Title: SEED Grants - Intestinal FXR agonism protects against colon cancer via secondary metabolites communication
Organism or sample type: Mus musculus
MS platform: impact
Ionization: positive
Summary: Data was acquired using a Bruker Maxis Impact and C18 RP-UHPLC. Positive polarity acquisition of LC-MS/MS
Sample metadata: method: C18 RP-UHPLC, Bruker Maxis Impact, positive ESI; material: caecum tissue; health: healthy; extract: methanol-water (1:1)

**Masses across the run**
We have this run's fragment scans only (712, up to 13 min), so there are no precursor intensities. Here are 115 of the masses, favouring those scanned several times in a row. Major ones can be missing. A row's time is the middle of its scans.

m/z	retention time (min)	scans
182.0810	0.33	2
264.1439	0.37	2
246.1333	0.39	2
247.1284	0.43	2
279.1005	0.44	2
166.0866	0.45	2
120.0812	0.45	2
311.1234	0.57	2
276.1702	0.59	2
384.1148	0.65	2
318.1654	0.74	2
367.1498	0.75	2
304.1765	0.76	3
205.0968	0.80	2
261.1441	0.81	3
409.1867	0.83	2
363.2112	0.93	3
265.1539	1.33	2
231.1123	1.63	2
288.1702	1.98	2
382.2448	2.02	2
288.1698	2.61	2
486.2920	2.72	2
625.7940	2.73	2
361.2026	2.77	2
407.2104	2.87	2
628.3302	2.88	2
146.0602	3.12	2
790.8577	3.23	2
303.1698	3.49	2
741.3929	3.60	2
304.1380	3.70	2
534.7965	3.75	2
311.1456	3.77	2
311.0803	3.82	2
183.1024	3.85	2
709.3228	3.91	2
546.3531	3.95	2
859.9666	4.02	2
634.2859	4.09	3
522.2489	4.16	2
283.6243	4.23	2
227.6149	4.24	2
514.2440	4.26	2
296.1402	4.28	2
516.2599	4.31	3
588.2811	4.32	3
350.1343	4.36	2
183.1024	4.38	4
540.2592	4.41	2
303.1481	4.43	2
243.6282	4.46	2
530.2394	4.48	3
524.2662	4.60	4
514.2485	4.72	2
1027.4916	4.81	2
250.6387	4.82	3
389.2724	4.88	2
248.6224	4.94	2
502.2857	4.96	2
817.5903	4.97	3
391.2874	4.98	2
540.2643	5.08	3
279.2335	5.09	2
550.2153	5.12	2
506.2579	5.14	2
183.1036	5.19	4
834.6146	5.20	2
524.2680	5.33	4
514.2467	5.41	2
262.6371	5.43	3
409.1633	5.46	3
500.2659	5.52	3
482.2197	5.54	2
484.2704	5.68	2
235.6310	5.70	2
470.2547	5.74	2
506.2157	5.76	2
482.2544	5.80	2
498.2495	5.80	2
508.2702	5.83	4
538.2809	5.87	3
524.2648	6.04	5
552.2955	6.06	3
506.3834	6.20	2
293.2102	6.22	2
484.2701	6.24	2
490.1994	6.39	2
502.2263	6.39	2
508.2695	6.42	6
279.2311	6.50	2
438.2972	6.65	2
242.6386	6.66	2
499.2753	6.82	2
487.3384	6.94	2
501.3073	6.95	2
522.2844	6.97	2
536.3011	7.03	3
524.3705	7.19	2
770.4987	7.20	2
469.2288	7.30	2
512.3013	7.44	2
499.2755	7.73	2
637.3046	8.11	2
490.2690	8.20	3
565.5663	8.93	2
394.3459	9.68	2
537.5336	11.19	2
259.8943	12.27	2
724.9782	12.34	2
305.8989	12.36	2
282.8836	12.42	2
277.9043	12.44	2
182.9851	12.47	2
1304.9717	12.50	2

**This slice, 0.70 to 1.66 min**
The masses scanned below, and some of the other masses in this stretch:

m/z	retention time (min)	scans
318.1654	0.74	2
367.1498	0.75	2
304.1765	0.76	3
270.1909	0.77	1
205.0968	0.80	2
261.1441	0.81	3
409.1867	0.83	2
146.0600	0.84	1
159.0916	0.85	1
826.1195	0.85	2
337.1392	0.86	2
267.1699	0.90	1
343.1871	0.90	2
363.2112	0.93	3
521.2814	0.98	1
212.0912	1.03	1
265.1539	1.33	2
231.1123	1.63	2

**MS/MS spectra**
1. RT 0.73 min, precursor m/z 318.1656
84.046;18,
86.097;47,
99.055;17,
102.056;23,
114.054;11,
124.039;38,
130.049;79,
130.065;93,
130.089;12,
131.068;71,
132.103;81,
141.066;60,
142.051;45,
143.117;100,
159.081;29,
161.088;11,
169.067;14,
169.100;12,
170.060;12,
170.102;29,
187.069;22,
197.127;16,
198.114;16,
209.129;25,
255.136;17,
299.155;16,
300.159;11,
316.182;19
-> C13H24N3O6+; most likely C13H23N3O6 as [M+H]+. No structure assigned.
Assigned peaks:
86.097 C5H12N+
99.055 C4H7N2O+
124.039 C6H6NO2+
130.049 C5H8NO3+
130.065 C9H8N+
132.103 C6H14NO2+
141.066 C6H9N2O2+
142.051 C6H8NO3+
143.117 C7H15N2O+
159.081 C11H11O+
170.060 C11H8NO+
198.114 C10H16NO3+
209.129 C11H17N2O2+
Ranked candidates for C13H23N3O6 [M+H]+:
Gly-Glu-Leu, CC(C)CC(NC(=O)C(CCC(=O)O)NC(=O)CN)C(=O)O 10%
Gly-Glu-Ile, CCC(C)C(NC(=O)C(CCC(=O)O)NC(=O)CN)C(=O)O 7%
CC(C)CC(NC(=O)CNC(=O)CCC(N)C(=O)O)C(=O)O (in silico) 7%
Glu-Gly-Leu, CC(C)CC(NC(=O)CNC(=O)C(N)CCC(=O)O)C(=O)O 6%
Glu-Gly-Ile, CCC(C)C(NC(=O)CNC(=O)C(N)CCC(=O)O)C(=O)O 4%
something else 66%

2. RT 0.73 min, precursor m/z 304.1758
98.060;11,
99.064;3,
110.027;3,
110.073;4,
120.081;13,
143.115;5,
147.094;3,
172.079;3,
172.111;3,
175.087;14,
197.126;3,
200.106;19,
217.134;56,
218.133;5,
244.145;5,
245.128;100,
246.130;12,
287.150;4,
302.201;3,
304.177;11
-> Tentatively N=C(N)NCCCC1NC(=O)C(Cc2ccccc2)NC1=O or a related isomer (C15H21N5O2, [M+H]+). A better scan would help confirm this.
Assigned peaks:
98.060 C5H8NO+
120.081 C8H10N+
175.087 C10H11N2O+
200.106 C11H12N4+•
217.134 C13H17N2O+ (loss of C2H5N3O)
244.145 C14H18N3O+ (loss of CH4N2O)
245.128 C14H17N2O2+ (loss of CH5N3)
287.150 C15H19N4O2+ (loss of NH3)
304.177 precursor

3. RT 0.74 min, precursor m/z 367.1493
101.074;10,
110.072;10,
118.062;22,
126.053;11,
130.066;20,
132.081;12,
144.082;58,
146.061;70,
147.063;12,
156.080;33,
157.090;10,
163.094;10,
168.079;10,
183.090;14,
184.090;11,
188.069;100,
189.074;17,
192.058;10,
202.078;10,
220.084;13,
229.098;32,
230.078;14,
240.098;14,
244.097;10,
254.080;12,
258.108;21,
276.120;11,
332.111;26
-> [M+H]+ of C17H22N2O7; best candidate, uncertain: 1-beta-D-Glucopyranosyl-L-tryptophan, NC(Cc1cn(C2OC(CO)C(O)C(O)C2O)c2ccccc12)C(=O)O.
Assigned peaks:
130.066 C9H8N+
132.081 C9H10N+
144.082 C10H10N+
146.061 C9H8NO+
156.080 C11H10N+
157.090 C11H11N+•
168.079 C9H12O3+•
192.058 C14H8O+•
202.078 C16H10+•
220.084 C11H12N2O3+•
229.098 C13H13N2O2+
230.078 C10H14O6+•
244.097 C14H14NO3+
254.080 C12H14O6+•
Ranked candidates for C17H22N2O7 [M+H]+:
1-beta-D-Glucopyranosyl-L-tryptophan, NC(Cc1cn(C2OC(CO)C(O)C(O)C2O)c2ccccc12)C(=O)O 68%
Tryptophan 2-C-mannoside, NC(Cc1c(C2OC(CO)C(O)C(O)C2O)[nH]c2ccccc12)C(=O)O 9%
something else 23%

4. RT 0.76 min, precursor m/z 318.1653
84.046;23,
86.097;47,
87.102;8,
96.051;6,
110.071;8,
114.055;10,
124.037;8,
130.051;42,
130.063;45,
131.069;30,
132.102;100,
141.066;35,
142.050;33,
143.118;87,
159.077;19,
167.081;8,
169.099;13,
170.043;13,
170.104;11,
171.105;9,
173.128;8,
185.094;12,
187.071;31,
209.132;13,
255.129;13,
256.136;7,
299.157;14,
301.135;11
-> C13H24N3O6+; most likely C13H23N3O6 as [M+H]+. No structure assigned.
Assigned peaks:
86.097 C5H12N+
110.071 C5H8N3+
114.055 C5H8NO2+
132.102 C6H14NO2+
141.066 C6H9N2O2+
142.050 C6H8NO3+
143.118 C7H15N2O+
159.077 C6H11N2O3+
167.081 C8H11N2O2+
173.128 C8H17N2O2+
185.094 C11H11N3+•
Ranked candidates for C13H23N3O6 [M+H]+:
CC(C)CC(NC(=O)CNC(=O)CCC(N)C(=O)O)C(=O)O (in silico) 11%
Glu-Gly-Leu, CC(C)CC(NC(=O)CNC(=O)C(N)CCC(=O)O)C(=O)O 10%
Glu-Gly-Ile, CCC(C)C(NC(=O)CNC(=O)C(N)CCC(=O)O)C(=O)O 5%
something else 74%

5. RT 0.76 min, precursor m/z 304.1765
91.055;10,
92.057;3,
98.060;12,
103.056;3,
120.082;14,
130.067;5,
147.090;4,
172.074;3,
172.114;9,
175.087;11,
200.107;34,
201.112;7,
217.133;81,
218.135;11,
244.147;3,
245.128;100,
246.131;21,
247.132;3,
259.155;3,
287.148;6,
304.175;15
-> Likely N=C(N)NCCCC1NC(=O)C(Cc2ccccc2)NC1=O or a close isomer (C15H21N5O2, [M+H]+).
Assigned peaks:
91.055 C7H7+
98.060 C5H8NO+
175.087 C10H11N2O+
200.107 C13H14NO+
217.133 C13H17N2O+ (loss of C2H5N3O)
245.128 C14H17N2O2+ (loss of CH5N3)
304.175 precursor

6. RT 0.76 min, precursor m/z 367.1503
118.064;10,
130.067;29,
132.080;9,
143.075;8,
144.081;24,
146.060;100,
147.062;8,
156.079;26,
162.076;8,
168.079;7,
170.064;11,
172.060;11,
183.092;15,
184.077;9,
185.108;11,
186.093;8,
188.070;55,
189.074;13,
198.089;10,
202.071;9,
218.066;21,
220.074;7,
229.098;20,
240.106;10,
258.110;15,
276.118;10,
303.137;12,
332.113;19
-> Tentative: 1-beta-D-Glucopyranosyl-L-tryptophan (C17H22N2O7, [M+H]+), NC(Cc1cn(C2OC(CO)C(O)C(O)C2O)c2ccccc12)C(=O)O, or a close isomer.
Assigned peaks:
132.080 C9H10N+
144.081 C10H10N+
146.060 C9H8NO+
172.060 C7H10NO4+
184.077 C12H10NO+
188.070 C11H10NO2+
198.089 C10H14O4+•
218.066 C8H12NO6+
229.098 C13H13N2O2+
258.110 C12H18O6+•
332.113 C17H18NO6+ (loss of H2O + NH3)

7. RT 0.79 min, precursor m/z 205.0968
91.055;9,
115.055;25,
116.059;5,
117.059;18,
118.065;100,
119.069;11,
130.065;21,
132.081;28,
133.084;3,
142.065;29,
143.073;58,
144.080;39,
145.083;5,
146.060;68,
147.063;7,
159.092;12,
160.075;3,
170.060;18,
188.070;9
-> Neutral formula C11H12N2O2 ([M+H]+); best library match Tryptophan, SMILES C(=O)(O)C(N)Cc1c[nH]c2ccccc12.
Assigned peaks:
91.055 C7H7+
115.055 C9H7+ (loss of C2H6N2O2)
118.065 C8H8N+ (*c1c[nH]c2ccccc12)
130.065 C9H8N+ indolylmethyl (quinolinium)
132.081 C9H10N+ (*Cc1c[nH]c2ccccc12)
142.065 C10H8N+ (loss of CH5NO2)
143.073 C10H9N+•
146.060 C9H8NO+ (loss of C2H5NO)
159.092 C10H11N2+ tryptophan immonium
170.060 C11H8NO+ (loss of H2O + NH3)
188.070 C11H10NO2+ (loss of NH3)

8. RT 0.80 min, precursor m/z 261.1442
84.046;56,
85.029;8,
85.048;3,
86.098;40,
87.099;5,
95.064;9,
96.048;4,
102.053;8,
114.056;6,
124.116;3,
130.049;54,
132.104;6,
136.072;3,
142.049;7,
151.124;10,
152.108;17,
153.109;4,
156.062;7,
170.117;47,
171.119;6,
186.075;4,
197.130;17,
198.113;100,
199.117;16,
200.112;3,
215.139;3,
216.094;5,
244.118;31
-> C11H21N2O5+; most likely C11H20N2O5 as [M+H]+. No structure assigned. Class: Carboxylic acids and derivatives. A better scan would help confirm this.
Assigned peaks:
85.029 C4H5O2+
114.056 C5H8NO2+
130.049 C5H8NO3+
142.049 C6H8NO3+
151.124 C9H15N2+
152.108 C9H14NO+
198.113 C10H16NO3+ (loss of CH5NO2)
244.118 C11H18NO5+ (loss of NH3)
Ranked candidates for C11H20N2O5 [M+H]+:
gamma-Glutamylleucine, CC(C)CC(NC(=O)CCC(N)C(=O)O)C(=O)O 14%
gamma-Glu-Ile, CCC(C)C(NC(=O)CCC(N)C(=O)O)C(=O)O 14%
something else 72%

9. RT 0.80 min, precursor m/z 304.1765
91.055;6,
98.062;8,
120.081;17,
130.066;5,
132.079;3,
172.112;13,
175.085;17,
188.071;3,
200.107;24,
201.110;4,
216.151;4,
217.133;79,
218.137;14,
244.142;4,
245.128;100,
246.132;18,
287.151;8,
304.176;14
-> Likely N=C(N)NCCCC1NC(=O)C(Cc2ccccc2)NC1=O or a close isomer (C15H21N5O2, [M+H]+).
Assigned peaks:
91.055 C7H7+
120.081 C8H10N+
130.066 C9H8N+
172.112 C12H14N+
175.085 C8H9N5+•
200.107 C13H14NO+
217.133 C11H15N5+•
245.128 C12H15N5O+•
287.151 C15H19N4O2+ (loss of NH3)
304.176 precursor

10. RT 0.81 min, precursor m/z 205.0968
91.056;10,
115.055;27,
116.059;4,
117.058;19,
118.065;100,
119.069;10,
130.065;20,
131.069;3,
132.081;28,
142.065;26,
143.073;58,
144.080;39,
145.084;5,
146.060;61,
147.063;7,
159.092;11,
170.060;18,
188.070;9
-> Putatively Tryptophan (C11H12N2O2, [M+H]+): NC(Cc1c[nH]c2ccccc12)C(=O)O.
Assigned peaks:
115.055 C9H7+ (loss of C2H6N2O2)
117.058 C8H7N+•
118.065 C8H8N+ (*c1c[nH]c2ccccc12)
130.065 C9H8N+ indolylmethyl (quinolinium)
132.081 C9H10N+ (*Cc1c[nH]c2ccccc12)
142.065 C10H8N+ (loss of CH5NO2)
143.073 C10H9N+•
144.080 C10H10N+ (loss of CH3NO2)
146.060 C9H8NO+ (loss of C2H5NO)
159.092 C10H11N2+ tryptophan immonium
170.060 C11H8NO+ (loss of H2O + NH3)
188.070 C11H10NO2+ (loss of NH3)

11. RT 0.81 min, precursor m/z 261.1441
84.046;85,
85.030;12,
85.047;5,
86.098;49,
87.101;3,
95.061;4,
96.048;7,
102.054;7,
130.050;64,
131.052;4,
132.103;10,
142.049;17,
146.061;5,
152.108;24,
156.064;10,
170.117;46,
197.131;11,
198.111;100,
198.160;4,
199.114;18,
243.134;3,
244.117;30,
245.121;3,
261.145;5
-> The ion is C11H21N2O5+. A better scan would help confirm this.

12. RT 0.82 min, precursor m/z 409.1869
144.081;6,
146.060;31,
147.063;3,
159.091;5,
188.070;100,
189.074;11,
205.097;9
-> The ion is C22H25N4O4+.
Assigned peaks:
144.081 C10H10N+
146.060 C9H8NO+
159.091 C10H11N2+
188.070 C11H10NO2+
205.097 C11H13N2O2+

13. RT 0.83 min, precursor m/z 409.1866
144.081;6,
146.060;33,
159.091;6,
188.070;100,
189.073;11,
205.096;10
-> The ion is C22H25N4O4+. Class: Indoles and derivatives.
Assigned peaks:
144.081 C10H10N+
146.060 C9H8NO+
159.091 C10H11N2+
188.070 C11H10NO2+
205.096 C11H13N2O2+

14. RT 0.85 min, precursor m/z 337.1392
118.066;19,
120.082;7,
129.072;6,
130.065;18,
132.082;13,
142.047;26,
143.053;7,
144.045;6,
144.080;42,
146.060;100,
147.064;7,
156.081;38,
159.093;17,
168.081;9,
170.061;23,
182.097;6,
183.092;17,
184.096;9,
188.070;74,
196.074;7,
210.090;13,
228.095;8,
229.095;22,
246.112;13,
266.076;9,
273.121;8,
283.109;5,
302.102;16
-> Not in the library, but it fragments like 1-beta-D-Glucopyranosyl-L-tryptophan (NC(Cc1cn(C2OC(CO)C(O)C(O)C2O)c2ccccc12)C(=O)O) offset by -30.0106 = -CH2O. Ion C16H21N2O6+, neutral C16H20N2O6. The scaffold is a hypothesis.
Assigned peaks:
118.066 C8H8N+
130.065 C9H8N+
132.082 C9H10N+
144.080 C10H10N+
146.060 C9H8NO+
156.081 C11H10N+
159.093 C10H11N2+
168.081 C12H10N+
170.061 C11H8NO+
182.097 C13H12N+
188.070 C11H10NO2+
229.095 C10H15NO5+•
302.102 C16H16NO5+ (loss of H2O + NH3)

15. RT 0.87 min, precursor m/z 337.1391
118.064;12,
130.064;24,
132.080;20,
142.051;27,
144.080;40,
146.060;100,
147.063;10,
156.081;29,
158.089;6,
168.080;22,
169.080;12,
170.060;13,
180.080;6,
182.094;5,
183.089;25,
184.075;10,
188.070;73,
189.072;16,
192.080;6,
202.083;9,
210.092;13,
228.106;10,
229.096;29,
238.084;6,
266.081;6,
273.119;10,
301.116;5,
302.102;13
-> C16H21N2O6+; most likely C16H20N2O6 as [M+H]+. No structure assigned.
Assigned peaks:
118.064 C8H8N+
142.051 C6H8NO3+
146.060 C9H8NO+
156.081 C11H10N+
168.080 C12H10N+
170.060 C11H8NO+
180.080 C13H10N+
184.075 C12H10NO+
188.070 C11H10NO2+
210.092 C14H12NO+
266.081 C16H12NO3+
302.102 C16H16NO5+ (loss of H2O + NH3)
Ranked candidates for C16H20N2O6 [M+H]+:
NC(Cc1cn(C2OCC(O)C(O)C2O)c2ccccc12)C(=O)O 11%
NC(Cc1cn(C2OC(CO)C(O)C2O)c2ccccc12)C(=O)O (in silico) 9%
O=C(O)C1Cc2c([nH]c3ccccc23)C(C(O)C(O)C(O)CO)N1 8%
NC(Cc1c(C2OCC(O)C(O)C2O)[nH]c2ccccc12)C(=O)O 7%
something else 65%

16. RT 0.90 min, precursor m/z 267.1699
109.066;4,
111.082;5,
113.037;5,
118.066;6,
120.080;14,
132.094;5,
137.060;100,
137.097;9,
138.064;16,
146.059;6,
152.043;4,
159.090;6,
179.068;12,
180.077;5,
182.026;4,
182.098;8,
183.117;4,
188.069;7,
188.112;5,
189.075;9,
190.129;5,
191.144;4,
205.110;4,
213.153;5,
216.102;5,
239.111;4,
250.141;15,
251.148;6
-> C14H23N2O3+; most likely C14H22N2O3 as [M+H]+. No structure assigned.
Assigned peaks:
109.066 C7H9O+
120.080 C8H10N+
137.060 C8H9O2+
137.097 C9H13O+
182.098 C13H12N+
191.144 C13H19O+ (loss of CH4N2O2)

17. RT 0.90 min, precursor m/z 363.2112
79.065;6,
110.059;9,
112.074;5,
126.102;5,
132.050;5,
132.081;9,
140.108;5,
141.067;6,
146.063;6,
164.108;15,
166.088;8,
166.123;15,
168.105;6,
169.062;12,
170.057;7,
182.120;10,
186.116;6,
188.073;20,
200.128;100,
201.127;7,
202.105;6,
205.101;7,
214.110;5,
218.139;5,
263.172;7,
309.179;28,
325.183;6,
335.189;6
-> Best ion formula, uncertain: C16H31N2O7+. A better scan would help confirm this.
Assigned peaks:
132.081 C9H10N+
140.108 C8H14NO+
141.067 C6H9N2O2+
166.123 C10H16NO+
200.128 C10H18NO3+
201.127 C14H17O+
218.139 C10H20NO4+

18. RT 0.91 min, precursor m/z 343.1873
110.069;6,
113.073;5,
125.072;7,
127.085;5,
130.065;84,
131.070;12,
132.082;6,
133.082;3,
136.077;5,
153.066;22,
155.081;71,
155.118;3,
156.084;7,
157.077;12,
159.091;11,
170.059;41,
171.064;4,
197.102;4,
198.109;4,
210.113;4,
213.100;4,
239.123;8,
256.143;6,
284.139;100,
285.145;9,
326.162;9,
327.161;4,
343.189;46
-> Tentatively NC(N)=NCCCC1NC(=O)C(Cc2c[nH]c3ccccc23)NC1=O or a related isomer (C17H22N6O2, [M+H]+).
Assigned peaks:
125.072 C6H9N2O+
130.065 C9H8N+
132.082 C9H10N+
153.066 C7H9N2O2+
155.081 C7H11N2O2+
157.077 C10H9N2+
159.091 C10H11N2+
170.059 C9H6N4+•
284.139 C16H18N3O2+ (loss of CH5N3)
326.162 C17H20N5O2+ (loss of NH3)
343.189 precursor

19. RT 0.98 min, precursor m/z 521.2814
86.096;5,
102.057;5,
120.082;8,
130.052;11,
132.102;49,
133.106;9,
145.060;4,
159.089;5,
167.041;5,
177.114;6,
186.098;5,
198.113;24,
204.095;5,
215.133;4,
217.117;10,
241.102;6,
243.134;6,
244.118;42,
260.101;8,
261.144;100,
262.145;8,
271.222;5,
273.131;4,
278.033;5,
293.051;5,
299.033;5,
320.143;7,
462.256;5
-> The ion is C22H41N4O10+.
Assigned peaks:
132.102 C6H14NO2+
177.114 C9H13N4+
198.113 C10H16NO3+
243.134 C11H19N2O4+
244.118 C11H18NO5+
261.144 C11H21N2O5+
293.051 C10H13O10+

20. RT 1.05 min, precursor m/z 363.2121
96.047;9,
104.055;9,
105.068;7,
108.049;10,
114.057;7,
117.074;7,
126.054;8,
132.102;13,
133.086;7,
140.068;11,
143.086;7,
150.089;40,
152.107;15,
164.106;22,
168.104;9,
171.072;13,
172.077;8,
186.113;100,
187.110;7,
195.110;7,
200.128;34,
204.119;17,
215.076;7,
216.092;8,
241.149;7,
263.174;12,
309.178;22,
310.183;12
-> C16H31N2O7+; most likely C16H30N2O7 as [M+H]+. No structure assigned. A better scan would help confirm this.
Assigned peaks:
132.102 C6H14NO2+
133.086 C6H13O3+
143.086 C11H11+
152.107 C9H14NO+
164.106 C10H14NO+
172.077 C11H10NO+
186.113 C9H16NO3+
200.128 C10H18NO3+

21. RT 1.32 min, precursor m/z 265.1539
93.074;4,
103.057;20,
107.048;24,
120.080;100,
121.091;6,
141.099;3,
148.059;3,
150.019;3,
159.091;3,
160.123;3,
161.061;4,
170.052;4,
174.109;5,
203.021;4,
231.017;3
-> C14H21N2O3+; most likely C14H20N2O3 as [M+H]+. No structure assigned.
Assigned peaks:
107.048 C7H7O+
120.080 C8H10N+

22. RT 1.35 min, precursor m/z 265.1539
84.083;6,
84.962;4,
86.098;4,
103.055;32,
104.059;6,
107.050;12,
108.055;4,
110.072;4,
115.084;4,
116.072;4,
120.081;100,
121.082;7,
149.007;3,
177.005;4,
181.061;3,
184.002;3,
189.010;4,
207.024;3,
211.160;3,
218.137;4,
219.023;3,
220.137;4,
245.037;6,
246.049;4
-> C14H21N2O3+; most likely C14H20N2O3 as [M+H]+. No structure assigned. A better scan would help confirm this.
Assigned peaks:
107.050 C7H7O+
120.081 C8H10N+

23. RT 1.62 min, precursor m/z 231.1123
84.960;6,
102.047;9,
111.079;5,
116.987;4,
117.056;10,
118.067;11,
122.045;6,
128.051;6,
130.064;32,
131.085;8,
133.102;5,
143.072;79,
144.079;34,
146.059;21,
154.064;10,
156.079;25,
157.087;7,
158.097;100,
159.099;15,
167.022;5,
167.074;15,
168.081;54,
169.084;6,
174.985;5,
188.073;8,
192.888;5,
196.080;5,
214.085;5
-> [M+H]+, C13H14N2O2, CC1NC(C(=O)O)Cc2c1[nH]c1ccccc21, Tetrahydroharman-3-carboxylic acid [level 2].
Assigned peaks:
158.097 C11H12N+ (loss of C2H3NO2)
167.074 C12H9N+•
168.081 C12H10N+ (loss of CH5NO2)

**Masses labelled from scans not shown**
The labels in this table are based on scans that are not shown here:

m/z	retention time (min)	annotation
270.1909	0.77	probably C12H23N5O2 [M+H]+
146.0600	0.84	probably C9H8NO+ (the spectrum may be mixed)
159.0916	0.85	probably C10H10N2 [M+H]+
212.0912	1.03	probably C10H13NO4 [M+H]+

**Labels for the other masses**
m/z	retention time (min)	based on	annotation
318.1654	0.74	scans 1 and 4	probably C13H23N3O6 [M+H]+
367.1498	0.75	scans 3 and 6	tentatively 1-beta-D-Glucopyranosyl-L-tryptophan, C17H22N2O7 [M+H]+
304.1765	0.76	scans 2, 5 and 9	likely N=C(N)NCCCC1NC(=O)C(Cc2ccccc2)NC1=O or an isomer, C15H21N5O2 [M+H]+
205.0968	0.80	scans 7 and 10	putatively Tryptophan, C11H12N2O2 [M+H]+
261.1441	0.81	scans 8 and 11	probably C11H20N2O5 [M+H]+
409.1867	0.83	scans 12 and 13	C22H25N4O4+
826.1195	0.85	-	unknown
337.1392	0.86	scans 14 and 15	probably C16H20N2O6 [M+H]+
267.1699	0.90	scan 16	probably C14H22N2O3 [M+H]+
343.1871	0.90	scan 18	tentatively NC(N)=NCCCC1NC(=O)C(Cc2c[nH]c3ccccc23)NC1=O or an isomer, C17H22N6O2 [M+H]+
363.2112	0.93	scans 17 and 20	probably C16H30N2O7 [M+H]+
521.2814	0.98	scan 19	C22H41N4O10+
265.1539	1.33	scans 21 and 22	probably C14H20N2O3 [M+H]+
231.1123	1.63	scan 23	putatively Tetrahydroharman-3-carboxylic acid, C13H14N2O2 [M+H]+